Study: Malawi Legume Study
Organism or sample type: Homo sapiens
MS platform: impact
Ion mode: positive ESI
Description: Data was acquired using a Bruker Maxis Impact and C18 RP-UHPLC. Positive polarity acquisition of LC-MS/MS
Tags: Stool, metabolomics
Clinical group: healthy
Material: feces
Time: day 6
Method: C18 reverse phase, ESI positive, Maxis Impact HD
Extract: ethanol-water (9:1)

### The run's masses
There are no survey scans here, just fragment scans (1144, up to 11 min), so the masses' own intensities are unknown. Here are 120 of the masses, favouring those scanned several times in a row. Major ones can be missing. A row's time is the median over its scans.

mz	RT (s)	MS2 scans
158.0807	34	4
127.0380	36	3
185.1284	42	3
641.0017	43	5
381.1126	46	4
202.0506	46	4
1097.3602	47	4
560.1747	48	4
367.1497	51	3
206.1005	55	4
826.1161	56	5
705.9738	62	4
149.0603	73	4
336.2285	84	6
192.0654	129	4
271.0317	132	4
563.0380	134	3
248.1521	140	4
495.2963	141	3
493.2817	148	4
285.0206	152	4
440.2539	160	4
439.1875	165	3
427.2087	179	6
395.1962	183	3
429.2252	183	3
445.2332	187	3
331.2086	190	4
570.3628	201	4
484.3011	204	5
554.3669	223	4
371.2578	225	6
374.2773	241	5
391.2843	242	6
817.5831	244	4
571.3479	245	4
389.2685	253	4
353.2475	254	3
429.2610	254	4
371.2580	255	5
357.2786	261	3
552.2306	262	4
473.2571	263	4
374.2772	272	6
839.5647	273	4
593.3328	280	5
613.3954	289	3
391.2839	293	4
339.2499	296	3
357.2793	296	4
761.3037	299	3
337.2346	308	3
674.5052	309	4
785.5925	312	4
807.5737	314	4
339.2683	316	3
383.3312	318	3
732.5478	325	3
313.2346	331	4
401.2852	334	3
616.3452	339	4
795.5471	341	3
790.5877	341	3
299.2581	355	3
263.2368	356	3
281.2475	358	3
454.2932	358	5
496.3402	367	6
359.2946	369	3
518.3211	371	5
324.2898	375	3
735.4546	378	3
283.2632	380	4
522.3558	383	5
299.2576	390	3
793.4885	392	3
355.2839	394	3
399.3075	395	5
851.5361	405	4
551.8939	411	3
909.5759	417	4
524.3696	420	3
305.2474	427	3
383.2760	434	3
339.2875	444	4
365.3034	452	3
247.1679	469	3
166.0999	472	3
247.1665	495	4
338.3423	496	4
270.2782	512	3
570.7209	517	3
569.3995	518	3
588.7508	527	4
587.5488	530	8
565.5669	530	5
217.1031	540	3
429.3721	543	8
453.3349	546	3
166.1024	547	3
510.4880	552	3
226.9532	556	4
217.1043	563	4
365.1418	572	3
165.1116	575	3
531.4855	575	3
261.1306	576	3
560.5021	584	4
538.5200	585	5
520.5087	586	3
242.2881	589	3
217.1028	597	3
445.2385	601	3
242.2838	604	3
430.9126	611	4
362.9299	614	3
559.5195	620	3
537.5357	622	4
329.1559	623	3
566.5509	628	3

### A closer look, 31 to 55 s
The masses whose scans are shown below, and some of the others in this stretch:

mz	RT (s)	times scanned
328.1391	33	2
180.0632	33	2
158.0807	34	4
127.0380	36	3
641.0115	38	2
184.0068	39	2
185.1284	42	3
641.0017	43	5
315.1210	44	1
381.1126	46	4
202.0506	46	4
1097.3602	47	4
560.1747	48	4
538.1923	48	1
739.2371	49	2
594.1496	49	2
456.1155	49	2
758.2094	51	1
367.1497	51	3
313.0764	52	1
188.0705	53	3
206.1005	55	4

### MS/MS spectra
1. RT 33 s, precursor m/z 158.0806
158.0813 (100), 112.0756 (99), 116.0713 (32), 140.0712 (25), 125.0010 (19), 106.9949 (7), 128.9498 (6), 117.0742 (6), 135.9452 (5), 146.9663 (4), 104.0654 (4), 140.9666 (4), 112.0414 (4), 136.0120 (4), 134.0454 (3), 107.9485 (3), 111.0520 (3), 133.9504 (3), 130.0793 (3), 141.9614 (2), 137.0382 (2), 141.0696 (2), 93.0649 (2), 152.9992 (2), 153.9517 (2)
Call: Ion C7H12NO3+, likely [M+H]+ of C7H11NO3; structure open. A better scan would help confirm this.
Annotated peaks: 112.0756 C6H10NO+ (CH2O2 lost); 116.0713 C5H10NO2+ (C2H2O lost); 140.0712 C7H10NO2+ (H2O lost); 158.0813 precursor
Structure candidates for C7H11NO3 [M+H]+, most likely first: N-acetylproline, CC(=O)N1CCCC1C(=O)O, p=0.20; none of these, p=0.80

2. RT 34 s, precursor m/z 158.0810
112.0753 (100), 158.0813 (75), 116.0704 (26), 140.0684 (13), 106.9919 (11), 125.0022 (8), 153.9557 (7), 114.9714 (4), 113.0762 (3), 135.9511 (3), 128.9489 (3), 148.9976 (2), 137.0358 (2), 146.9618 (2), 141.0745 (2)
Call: Ion C7H12NO3+, likely [M+H]+ of C7H11NO3; structure open. A better scan would help confirm this.
Annotated peaks: 112.0753 C6H10NO+ (CH2O2 lost); 116.0704 C5H10NO2+ (C2H2O lost); 158.0813 precursor
Structure candidates for C7H11NO3 [M+H]+, most likely first: N-acetylproline, CC(=O)N1CCCC1C(=O)O, p=0.20; none of these, p=0.80

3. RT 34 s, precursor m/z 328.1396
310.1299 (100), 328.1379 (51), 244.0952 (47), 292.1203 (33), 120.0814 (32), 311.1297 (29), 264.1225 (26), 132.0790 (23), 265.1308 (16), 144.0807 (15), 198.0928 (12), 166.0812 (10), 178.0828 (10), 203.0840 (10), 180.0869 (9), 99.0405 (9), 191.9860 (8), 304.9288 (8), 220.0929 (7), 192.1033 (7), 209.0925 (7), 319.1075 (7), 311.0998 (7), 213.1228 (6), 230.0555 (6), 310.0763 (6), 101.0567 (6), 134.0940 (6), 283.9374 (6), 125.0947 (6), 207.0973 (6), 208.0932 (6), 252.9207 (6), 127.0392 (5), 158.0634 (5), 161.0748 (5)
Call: Tentative composition C15H22NO7+.

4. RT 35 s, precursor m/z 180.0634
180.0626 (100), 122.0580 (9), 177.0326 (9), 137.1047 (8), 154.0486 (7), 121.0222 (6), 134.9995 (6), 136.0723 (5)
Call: Appears at about the same time as scan 1, and the two masses fit one molecule, C7H11NO3, as [M+H]+ there and [M+Na]+ here. The ion is then C7H11NNaO3+.

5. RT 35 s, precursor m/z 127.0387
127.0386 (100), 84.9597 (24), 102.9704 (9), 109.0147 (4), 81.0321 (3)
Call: Composition C6H7O3+; not identified further. A better scan would help confirm this.

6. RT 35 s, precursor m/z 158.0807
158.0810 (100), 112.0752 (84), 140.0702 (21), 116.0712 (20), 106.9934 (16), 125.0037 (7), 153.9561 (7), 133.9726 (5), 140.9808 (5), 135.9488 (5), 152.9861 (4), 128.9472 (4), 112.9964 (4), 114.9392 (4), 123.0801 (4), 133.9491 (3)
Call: Likely N-acetylproline, CC(=O)N1CCCC1C(=O)O (C7H11NO3, [M+H]+). A better scan would help confirm this.
Annotated peaks: 112.0752 C6H10NO+ (CH2O2 lost); 116.0712 C5H10NO2+ (C2H2O lost); 140.0702 C7H10NO2+ (H2O lost); 158.0810 precursor
Structure candidates for C7H11NO3 [M+H]+, most likely first: N-acetylproline, CC(=O)N1CCCC1C(=O)O, p=0.77; none of these, p=0.23

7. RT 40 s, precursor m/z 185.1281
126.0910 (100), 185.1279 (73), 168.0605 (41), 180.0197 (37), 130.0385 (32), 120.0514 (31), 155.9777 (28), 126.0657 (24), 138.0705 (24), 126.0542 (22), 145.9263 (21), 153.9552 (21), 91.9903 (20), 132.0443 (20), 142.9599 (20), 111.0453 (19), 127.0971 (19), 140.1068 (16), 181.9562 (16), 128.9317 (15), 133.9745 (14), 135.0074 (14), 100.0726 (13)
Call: Composition C9H17N2O2+; not identified further. A better scan would help confirm this.

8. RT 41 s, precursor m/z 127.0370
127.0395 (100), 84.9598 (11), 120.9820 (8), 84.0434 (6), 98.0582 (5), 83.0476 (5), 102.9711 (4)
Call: Reads as inorganic or metal-containing ion.

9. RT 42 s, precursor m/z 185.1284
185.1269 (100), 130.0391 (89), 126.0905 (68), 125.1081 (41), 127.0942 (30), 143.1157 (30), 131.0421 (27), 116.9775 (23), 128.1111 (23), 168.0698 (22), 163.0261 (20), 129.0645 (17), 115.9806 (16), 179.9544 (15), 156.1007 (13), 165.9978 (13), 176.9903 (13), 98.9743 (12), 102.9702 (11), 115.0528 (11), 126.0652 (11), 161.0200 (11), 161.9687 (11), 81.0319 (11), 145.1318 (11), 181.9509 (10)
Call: Tentative composition C9H17N2O2+.

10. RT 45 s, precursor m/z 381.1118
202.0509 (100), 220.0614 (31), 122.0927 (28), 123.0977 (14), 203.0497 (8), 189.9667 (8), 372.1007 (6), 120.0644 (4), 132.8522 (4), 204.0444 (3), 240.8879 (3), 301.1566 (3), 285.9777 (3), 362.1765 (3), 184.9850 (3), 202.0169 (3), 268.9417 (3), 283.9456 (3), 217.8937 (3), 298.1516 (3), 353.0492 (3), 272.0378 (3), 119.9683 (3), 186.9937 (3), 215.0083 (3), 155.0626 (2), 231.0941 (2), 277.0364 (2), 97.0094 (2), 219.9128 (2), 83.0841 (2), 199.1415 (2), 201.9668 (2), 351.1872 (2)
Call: [2M+Na]+ of C6H13NO3S; best candidate, uncertain: Cyclamate, O=S(=O)(O)NC1CCCCC1. Another ion of the same compound would help confirm this.
Annotated peaks: 220.0614 C6H15NNaO4S+

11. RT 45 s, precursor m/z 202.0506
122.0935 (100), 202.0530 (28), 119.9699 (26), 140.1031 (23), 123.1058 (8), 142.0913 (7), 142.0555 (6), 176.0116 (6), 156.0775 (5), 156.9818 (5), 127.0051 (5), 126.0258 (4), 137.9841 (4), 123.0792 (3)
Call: Appears at about the same time as scan 10, and together they fit one molecule, C6H13NO3S, as [2M+Na]+ there and [M+Na]+ here. [M+Na]+ of C6H13NO3S; best candidate, uncertain: Cyclamate, O=S(=O)(O)NC1CCCCC1. Class: Organic sulfuric acids and derivatives. A better scan would help confirm this.
Annotated peaks: 122.0935 C6H13NNa+ (SO3 lost); 202.0530 precursor
Structure candidates for C6H13NO3S [M+Na]+, most likely first: Cyclamate, O=S(=O)(O)NC1CCCCC1, p=0.69; none of these, p=0.31

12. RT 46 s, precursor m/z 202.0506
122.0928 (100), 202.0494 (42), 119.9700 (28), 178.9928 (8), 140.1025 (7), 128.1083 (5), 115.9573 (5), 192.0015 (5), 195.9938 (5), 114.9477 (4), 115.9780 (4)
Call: Appears at about the same time as scan 10, and the two masses fit one molecule, C6H13NO3S, as [2M+Na]+ there and [M+Na]+ here. So this ion is probably C6H13NNaO3S+.

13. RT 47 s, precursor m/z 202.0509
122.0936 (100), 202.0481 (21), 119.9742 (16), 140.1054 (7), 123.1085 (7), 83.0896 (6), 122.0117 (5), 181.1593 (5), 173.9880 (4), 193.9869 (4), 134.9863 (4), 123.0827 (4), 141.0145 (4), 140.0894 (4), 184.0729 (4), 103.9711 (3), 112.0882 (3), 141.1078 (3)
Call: Comes out with scan 10, and the two masses fit one molecule, C6H13NO3S, as [2M+Na]+ there and [M+Na]+ here. Likely Cyclamate, O=S(=O)(O)NC1CCCCC1 (C6H13NO3S, [M+Na]+). A better scan would help confirm this.
Annotated peaks: 122.0936 C6H13NNa+ (SO3 lost)
Structure candidates for C6H13NO3S [M+Na]+, most likely first: Cyclamate, O=S(=O)(O)NC1CCCCC1, p=0.73; none of these, p=0.27

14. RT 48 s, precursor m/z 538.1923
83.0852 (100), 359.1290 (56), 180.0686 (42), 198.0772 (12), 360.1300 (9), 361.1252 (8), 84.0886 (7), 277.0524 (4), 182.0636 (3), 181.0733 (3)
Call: Fragments with one fitting formula: 83.0852 C6H11+. Candidate ion formulas, none certain: C22H34N3NaO9P+ 0.12. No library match.

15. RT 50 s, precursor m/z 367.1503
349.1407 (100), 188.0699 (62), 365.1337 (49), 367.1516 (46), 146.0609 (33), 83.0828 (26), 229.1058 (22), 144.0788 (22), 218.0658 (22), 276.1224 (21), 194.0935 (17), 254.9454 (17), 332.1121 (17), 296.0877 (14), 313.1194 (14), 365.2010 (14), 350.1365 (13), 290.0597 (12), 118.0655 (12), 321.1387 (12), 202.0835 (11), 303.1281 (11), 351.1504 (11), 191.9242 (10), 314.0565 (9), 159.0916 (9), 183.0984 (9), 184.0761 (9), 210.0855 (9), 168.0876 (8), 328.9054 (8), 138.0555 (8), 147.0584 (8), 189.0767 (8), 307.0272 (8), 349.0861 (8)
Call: Composition C17H23N2O7+; not identified further. A better scan would help confirm this.

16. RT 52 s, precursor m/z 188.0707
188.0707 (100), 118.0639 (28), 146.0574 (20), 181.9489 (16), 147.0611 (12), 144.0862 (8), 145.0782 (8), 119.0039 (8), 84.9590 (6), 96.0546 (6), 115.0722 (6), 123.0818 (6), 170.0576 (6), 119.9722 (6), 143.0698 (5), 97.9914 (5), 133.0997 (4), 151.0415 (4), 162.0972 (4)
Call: Composition C11H10NO2+; not identified further.

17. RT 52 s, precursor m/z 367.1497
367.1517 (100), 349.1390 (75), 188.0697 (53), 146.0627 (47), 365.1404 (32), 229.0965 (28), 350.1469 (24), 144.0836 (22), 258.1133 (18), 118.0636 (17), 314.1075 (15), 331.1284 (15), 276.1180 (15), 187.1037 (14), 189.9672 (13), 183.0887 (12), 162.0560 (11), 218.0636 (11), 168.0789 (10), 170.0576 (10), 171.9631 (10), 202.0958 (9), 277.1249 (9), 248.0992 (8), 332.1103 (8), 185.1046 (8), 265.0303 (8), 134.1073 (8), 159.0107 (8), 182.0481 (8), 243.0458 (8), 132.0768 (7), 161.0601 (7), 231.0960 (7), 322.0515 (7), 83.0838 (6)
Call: Tentative composition C17H23N2O7+. A better scan would help confirm this.

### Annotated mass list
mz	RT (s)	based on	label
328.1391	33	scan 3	tentatively C15H22NO7+
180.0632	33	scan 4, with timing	probably [M+Na]+ of the molecule that gives 158.0807 (likely N-acetylproline)
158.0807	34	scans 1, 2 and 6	likely N-acetylproline, C7H11NO3 [M+H]+
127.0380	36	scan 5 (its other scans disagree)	probably C6H7O3+
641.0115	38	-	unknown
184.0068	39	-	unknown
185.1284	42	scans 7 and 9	probably C9H17N2O2+
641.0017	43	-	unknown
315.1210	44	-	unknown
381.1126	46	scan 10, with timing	probably [2M+Na]+ of the molecule that gives 202.0506 (likely Cyclamate)
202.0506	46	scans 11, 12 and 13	likely Cyclamate, C6H13NO3S [M+Na]+
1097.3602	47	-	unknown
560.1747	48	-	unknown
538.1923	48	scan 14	unknown
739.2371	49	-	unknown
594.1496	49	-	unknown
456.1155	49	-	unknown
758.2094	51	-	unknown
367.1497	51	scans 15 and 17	probably C17H23N2O7+
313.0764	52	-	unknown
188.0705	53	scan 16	probably C11H10NO2+
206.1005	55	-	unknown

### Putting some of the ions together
- At 34 s, 2 masses probably come from one molecule, likely N-acetylproline (C7H11NO3): 158.0807 [M+H]+ and 180.0632 [M+Na]+.
- At 46 s, 2 masses probably come from one molecule, likely Cyclamate (C6H13NO3S): 202.0506 [M+Na]+ and 381.1126 [2M+Na]+.